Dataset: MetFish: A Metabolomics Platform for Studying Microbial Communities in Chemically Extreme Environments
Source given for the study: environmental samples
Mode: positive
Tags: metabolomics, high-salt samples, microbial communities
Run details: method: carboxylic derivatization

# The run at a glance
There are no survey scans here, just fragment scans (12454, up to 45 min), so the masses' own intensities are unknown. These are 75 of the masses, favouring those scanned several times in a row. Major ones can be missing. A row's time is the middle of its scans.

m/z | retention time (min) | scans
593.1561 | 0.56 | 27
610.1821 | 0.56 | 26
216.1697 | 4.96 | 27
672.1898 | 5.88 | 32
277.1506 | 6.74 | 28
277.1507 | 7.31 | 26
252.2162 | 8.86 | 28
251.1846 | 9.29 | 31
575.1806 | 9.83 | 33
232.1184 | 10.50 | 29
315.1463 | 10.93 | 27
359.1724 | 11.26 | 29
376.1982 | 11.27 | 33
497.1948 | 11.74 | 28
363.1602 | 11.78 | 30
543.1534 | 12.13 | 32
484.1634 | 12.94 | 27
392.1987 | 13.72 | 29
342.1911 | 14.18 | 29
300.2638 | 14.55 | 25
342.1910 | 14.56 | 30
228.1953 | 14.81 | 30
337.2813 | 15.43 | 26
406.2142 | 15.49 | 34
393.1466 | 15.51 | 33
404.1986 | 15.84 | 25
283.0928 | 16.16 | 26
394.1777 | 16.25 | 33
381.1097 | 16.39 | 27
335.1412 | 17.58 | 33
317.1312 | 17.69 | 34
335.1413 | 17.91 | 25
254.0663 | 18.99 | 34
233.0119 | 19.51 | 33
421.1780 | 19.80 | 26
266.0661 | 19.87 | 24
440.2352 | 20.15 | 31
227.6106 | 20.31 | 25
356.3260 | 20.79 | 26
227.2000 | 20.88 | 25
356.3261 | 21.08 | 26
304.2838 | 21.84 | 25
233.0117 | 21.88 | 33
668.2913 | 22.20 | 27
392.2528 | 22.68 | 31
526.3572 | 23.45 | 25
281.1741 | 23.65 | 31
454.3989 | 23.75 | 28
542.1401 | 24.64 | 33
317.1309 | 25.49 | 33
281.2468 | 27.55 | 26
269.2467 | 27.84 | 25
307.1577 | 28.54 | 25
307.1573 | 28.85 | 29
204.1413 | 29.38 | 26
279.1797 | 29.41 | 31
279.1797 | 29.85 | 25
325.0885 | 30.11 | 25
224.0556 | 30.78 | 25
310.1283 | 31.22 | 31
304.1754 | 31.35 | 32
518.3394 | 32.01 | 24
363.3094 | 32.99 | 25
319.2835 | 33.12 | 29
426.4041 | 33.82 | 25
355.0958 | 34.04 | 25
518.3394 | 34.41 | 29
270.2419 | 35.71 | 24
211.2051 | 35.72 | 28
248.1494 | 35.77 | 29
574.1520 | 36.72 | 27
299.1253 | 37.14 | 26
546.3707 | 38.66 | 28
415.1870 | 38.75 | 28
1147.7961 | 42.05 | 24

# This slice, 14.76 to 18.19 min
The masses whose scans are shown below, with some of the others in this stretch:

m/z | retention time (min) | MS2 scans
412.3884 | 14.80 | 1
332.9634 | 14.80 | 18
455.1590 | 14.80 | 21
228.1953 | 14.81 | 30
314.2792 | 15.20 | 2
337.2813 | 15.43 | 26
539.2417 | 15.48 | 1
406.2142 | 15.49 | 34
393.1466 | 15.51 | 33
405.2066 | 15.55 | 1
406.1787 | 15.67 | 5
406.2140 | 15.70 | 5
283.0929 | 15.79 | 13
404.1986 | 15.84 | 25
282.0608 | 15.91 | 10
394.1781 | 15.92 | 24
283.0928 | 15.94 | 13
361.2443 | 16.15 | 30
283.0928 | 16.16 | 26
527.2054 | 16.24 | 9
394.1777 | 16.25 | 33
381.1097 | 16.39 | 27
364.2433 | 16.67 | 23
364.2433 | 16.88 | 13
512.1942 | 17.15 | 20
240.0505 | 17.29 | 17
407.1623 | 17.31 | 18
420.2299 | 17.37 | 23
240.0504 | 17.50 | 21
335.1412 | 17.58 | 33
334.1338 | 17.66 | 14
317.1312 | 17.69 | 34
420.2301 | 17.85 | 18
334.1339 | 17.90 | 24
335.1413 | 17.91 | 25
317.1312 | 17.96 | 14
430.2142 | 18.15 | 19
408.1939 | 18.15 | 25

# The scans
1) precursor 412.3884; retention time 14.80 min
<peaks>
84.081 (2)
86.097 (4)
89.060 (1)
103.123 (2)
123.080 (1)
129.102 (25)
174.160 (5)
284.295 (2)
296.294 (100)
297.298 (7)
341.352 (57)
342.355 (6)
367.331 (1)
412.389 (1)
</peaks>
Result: Tentative composition C24H50N3O2+.

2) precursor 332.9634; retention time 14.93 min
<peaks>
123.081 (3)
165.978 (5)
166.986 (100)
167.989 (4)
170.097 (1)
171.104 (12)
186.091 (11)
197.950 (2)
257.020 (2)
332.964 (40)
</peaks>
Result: The ion at 166.986 would be the monomer if this is a proton-bound dimer. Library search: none. Ranked ion formulas (unconfirmed): C10H6FN2O6S2+, score 0.59. The first would be C10H5FN2O6S2 as [M+H]+.

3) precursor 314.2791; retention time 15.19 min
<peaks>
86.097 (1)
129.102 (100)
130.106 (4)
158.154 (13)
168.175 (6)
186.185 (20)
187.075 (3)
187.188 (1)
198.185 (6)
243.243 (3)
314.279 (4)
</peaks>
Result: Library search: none. Ranked ion formulas (unconfirmed): C17H36N3O2+, score 0.28. By mass alone: 129.102 C6H13N2O+.

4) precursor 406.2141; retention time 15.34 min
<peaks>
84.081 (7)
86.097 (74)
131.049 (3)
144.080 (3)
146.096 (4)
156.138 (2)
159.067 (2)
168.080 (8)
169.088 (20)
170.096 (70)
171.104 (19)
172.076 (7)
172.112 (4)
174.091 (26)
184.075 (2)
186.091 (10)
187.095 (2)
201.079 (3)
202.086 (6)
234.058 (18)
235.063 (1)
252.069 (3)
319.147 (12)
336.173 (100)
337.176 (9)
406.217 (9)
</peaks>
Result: Ion formula C21H32N3O3S+; adduct and structure open. (p = 0.93). Likely class: Naphthalenes.
Annotated peaks: m/z 406.217 precursor | m/z 186.091 C12H12NO+ | m/z 174.091 C11H12NO+ | m/z 172.112 C12H14N+ | m/z 172.076 C11H10NO+ | m/z 171.104 C12H13N+• | m/z 170.096 C12H12N+ | m/z 169.088 C12H11N+• | m/z 86.097 C5H12N+ | m/z 84.081 C5H10N+

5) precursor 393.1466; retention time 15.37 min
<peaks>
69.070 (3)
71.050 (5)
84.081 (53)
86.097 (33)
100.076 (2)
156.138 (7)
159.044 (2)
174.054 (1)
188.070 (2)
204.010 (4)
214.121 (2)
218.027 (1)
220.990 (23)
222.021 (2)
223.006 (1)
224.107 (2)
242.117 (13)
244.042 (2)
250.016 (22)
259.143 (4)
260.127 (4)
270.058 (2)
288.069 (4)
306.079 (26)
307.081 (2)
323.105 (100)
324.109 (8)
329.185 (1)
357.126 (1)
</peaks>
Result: Likely formula C19H24N2O5S ([M+H]+, ion C19H25N2O5S+).

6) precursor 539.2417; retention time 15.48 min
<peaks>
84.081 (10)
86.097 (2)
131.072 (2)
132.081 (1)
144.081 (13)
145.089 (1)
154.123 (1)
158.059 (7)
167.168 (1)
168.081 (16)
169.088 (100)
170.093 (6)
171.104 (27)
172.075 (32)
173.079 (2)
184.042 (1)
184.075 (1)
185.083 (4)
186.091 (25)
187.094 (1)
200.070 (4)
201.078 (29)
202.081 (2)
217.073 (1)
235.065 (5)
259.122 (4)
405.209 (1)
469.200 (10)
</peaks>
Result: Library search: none. No confident formula. By mass alone: 144.081 C10H10N+, 84.081 C5H10N+.

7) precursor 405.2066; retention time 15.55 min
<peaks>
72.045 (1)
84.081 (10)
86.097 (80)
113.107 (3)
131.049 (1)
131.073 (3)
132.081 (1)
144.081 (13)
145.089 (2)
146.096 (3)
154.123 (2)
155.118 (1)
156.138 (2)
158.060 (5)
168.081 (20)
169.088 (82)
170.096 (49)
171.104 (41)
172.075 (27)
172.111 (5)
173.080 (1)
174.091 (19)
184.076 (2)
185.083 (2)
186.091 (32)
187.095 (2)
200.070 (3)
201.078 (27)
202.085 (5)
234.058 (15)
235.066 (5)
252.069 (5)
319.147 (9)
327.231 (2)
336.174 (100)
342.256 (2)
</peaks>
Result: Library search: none. No confident formula. By mass alone: 144.081 C10H10N+, 86.097 C5H12N+, 84.081 C5H10N+.

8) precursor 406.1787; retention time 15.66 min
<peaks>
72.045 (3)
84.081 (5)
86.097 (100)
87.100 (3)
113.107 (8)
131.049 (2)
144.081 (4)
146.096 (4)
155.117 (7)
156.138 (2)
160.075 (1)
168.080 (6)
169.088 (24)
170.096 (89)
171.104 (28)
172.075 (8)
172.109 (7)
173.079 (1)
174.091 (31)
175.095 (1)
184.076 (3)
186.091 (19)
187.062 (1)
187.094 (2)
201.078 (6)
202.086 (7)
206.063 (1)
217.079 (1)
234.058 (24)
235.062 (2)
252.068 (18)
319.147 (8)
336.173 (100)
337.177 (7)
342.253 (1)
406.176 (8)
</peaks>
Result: Likely formula C20H27N3O4S ([M+H]+, ion C20H28N3O4S+). (p = 0.79).
Structure candidates for C20H27N3O4S [M+H]+, most likely first: CC(=O)C(=O)NCCCCCNS(=O)(=O)c1cccc2c(N(C)C)cccc12 (in silico) (0.13) | none of these (0.87)
Annotated peaks: m/z 406.176 precursor | m/z 202.086 C12H12NO2+ | m/z 186.091 C12H12NO+ | m/z 174.091 C11H12NO+ | m/z 172.075 C11H10NO+ | m/z 171.104 C12H13N+• | m/z 170.096 C12H12N+ | m/z 169.088 C12H11N+• | m/z 155.117 C8H15N2O+ | m/z 146.096 C10H12N+ | m/z 144.081 C10H10N+ | m/z 113.107 C6H13N2+ | m/z 86.097 C5H12N+ | m/z 84.081 C5H10N+

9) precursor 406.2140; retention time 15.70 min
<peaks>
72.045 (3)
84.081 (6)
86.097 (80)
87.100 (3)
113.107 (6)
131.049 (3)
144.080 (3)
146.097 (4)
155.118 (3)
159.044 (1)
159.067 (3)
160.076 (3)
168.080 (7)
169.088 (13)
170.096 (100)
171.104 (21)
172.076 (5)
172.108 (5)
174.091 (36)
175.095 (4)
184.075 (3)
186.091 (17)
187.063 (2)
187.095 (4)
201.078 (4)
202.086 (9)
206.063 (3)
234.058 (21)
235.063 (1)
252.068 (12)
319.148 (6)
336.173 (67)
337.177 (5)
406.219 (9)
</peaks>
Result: [M+H]+ of C21H31N3O3S; a weak lead is CCCC(=O)NCCCCCNS(=O)(=O)c1cccc2c(N(C)C)cccc12 or something close to it. (p = 0.52). Likely class: Naphthalenes.
Structure candidates for C21H31N3O3S [M+H]+, most likely first: CCCC(=O)NCCCCCNS(=O)(=O)c1cccc2c(N(C)C)cccc12 (0.35) | none of these (0.65)
Annotated peaks: m/z 406.219 precursor | m/z 319.148 C17H23N2O2S+ | m/z 234.058 C12H12NO2S+ | m/z 186.091 C12H12NO+ | m/z 174.091 C11H12NO+ | m/z 172.076 C11H10NO+ | m/z 170.096 C12H12N+ | m/z 169.088 C12H11N+• | m/z 168.080 C4H14N3O2S+ | m/z 146.097 C10H12N+ | m/z 113.107 C6H13N2+ | m/z 86.097 C5H12N+ | m/z 84.081 C5H10N+

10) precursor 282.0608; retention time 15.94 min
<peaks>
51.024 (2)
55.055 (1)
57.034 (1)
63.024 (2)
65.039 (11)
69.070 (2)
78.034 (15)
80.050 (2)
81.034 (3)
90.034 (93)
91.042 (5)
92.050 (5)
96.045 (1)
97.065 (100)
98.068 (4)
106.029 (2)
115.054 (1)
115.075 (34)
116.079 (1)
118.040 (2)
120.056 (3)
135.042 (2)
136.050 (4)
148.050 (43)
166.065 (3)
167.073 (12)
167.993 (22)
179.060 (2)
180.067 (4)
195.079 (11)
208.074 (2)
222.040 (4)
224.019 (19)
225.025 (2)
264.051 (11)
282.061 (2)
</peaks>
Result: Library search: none. Ranked ion formulas (unconfirmed): C7H17NNaO7S+, score 0.09. Precursor loses H2O to 264.051. By mass alone: 97.065 C6H9O+, 92.050 C6H6N+, 90.034 C6H4N+, 78.034 C5H4N+, 65.039 C5H5+.

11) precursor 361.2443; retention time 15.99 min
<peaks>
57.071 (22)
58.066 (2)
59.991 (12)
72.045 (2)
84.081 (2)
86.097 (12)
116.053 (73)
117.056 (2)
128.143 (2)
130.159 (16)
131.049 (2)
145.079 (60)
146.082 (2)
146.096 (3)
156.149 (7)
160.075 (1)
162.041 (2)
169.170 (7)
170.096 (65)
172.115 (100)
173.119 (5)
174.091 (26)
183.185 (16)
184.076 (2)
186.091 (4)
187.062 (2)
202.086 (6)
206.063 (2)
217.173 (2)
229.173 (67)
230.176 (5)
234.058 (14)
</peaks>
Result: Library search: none. No confident formula. By mass alone: 130.159 C8H20N+, 86.097 C5H12N+, 57.071 C4H9+.

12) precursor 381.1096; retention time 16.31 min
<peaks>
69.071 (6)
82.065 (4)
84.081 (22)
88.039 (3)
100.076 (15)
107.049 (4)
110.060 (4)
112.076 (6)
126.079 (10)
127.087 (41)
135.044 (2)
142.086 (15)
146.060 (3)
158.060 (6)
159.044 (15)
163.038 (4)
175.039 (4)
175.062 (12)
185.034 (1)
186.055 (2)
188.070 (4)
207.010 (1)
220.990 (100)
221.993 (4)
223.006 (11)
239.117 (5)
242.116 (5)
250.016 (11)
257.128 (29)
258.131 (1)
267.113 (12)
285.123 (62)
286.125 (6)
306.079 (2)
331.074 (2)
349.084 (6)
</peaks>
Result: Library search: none. No confident formula. By mass alone: 142.086 C7H12NO2+, 127.087 C6H11N2O+, 112.076 C6H10NO+, 100.076 C5H10NO+, 84.081 C5H10N+. Possible markers: 84.081 (lysine or pipecolate immonium).

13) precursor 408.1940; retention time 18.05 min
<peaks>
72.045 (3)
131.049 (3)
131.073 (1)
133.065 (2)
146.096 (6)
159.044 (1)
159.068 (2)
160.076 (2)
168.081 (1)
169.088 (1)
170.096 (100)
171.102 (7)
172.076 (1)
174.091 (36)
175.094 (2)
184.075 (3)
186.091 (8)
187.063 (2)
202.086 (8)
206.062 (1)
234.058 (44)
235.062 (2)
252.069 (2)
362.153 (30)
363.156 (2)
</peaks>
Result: Likely formula C20H29N3O4S ([M+H]+, ion C20H30N3O4S+). (p = 0.94). Likely class: Naphthalenes.
Structure candidates for C20H29N3O4S [M+H]+, most likely first: CCOC(=O)NCCCCCNS(=O)(=O)c1cccc2c(N(C)C)cccc12 (in silico) (0.16) | none of these (0.84)
Annotated peaks: m/z 234.058 C12H12NO2S+ | m/z 202.086 C12H12NO2+ | m/z 186.091 C12H12NO+ | m/z 174.091 C11H12NO+ | m/z 170.096 C12H12N+ | m/z 146.096 C10H12N+

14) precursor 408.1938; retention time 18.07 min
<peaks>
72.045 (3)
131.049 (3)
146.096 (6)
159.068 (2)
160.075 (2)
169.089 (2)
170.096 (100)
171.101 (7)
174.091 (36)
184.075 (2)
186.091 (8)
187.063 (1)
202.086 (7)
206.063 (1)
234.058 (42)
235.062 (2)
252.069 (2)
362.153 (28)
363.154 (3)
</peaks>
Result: Likely formula C20H29N3O4S ([M+H]+, ion C20H30N3O4S+). (p = 0.94). Likely class: Naphthalenes.
Structure candidates for C20H29N3O4S [M+H]+, most likely first: CCOC(=O)NCCCCCNS(=O)(=O)c1cccc2c(N(C)C)cccc12 (in silico) (0.16) | none of these (0.84)
Annotated peaks: m/z 202.086 C12H12NO2+ | m/z 186.091 C12H12NO+ | m/z 174.091 C11H12NO+ | m/z 170.096 C12H12N+ | m/z 146.096 C10H12N+

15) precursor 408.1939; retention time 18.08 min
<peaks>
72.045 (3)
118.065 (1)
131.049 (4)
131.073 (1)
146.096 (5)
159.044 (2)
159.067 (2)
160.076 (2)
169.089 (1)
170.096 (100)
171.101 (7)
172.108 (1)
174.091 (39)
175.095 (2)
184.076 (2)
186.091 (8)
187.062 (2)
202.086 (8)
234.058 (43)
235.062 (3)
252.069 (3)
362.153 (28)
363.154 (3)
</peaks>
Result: Likely formula C20H29N3O4S ([M+H]+, ion C20H30N3O4S+). (p = 0.94). Likely class: Naphthalenes.
Structure candidates for C20H29N3O4S [M+H]+, most likely first: CCOC(=O)NCCCCCNS(=O)(=O)c1cccc2c(N(C)C)cccc12 (in silico) (0.16) | none of these (0.84)
Annotated peaks: m/z 234.058 C12H12NO2S+ | m/z 202.086 C12H12NO2+ | m/z 186.091 C12H12NO+ | m/z 174.091 C11H12NO+ | m/z 170.096 C12H12N+ | m/z 146.096 C10H12N+

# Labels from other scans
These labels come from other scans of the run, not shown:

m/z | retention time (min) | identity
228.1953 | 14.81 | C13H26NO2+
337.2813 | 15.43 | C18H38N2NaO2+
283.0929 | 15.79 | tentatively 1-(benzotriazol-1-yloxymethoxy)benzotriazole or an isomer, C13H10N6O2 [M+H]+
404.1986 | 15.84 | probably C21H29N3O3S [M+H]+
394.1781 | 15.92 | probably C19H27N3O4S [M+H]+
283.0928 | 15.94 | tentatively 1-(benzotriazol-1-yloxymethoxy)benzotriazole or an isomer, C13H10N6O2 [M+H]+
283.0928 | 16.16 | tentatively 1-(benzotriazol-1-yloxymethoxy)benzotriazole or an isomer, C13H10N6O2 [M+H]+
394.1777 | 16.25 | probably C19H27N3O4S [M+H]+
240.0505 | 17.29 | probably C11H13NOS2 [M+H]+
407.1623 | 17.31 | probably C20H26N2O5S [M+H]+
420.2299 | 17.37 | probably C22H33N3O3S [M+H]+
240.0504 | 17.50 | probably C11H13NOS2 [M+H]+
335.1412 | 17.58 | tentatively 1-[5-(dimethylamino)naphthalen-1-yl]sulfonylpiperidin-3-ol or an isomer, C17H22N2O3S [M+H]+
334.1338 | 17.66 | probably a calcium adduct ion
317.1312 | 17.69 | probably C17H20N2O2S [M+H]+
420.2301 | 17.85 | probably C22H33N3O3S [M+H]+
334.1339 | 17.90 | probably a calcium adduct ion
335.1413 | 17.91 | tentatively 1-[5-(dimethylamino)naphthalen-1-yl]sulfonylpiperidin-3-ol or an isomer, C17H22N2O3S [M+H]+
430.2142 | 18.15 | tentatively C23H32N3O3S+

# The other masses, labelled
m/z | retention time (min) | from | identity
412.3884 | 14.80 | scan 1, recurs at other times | tentatively C24H50N3O2+ (perhaps background, or a peak's tail)
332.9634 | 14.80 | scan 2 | unknown
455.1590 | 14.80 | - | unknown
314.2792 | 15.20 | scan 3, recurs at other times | unknown (perhaps background, or a peak's tail)
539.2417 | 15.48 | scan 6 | unknown
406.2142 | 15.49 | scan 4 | C21H32N3O3S+
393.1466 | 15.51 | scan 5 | probably C19H24N2O5S [M+H]+
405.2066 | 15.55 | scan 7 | unknown
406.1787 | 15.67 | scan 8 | probably C20H27N3O4S [M+H]+
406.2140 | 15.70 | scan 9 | tentatively CCCC(=O)NCCCCCNS(=O)(=O)c1cccc2c(N(C)C)cccc12 or an isomer, C21H31N3O3S [M+H]+
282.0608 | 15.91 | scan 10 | unknown
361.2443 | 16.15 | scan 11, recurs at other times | unknown (perhaps background, or a peak's tail)
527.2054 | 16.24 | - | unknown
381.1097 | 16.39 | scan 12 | unknown
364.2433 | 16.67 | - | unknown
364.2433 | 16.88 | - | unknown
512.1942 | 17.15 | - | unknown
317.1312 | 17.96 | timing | probably [M+H-H2O]+ of the molecule that gives 335.1413 (C17H22N2O3S)
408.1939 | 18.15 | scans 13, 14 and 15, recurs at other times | probably C20H29N3O4S [M+H]+ (perhaps background, or a peak's tail)

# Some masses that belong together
- At 17.91 min, 2 masses probably come from one molecule, tentatively 1-[5-(dimethylamino)naphthalen-1-yl]sulfonylpiperidin-3-ol or an isomer (C17H22N2O3S): 335.1413 [M+H]+ and 317.1312 [M+H-H2O]+.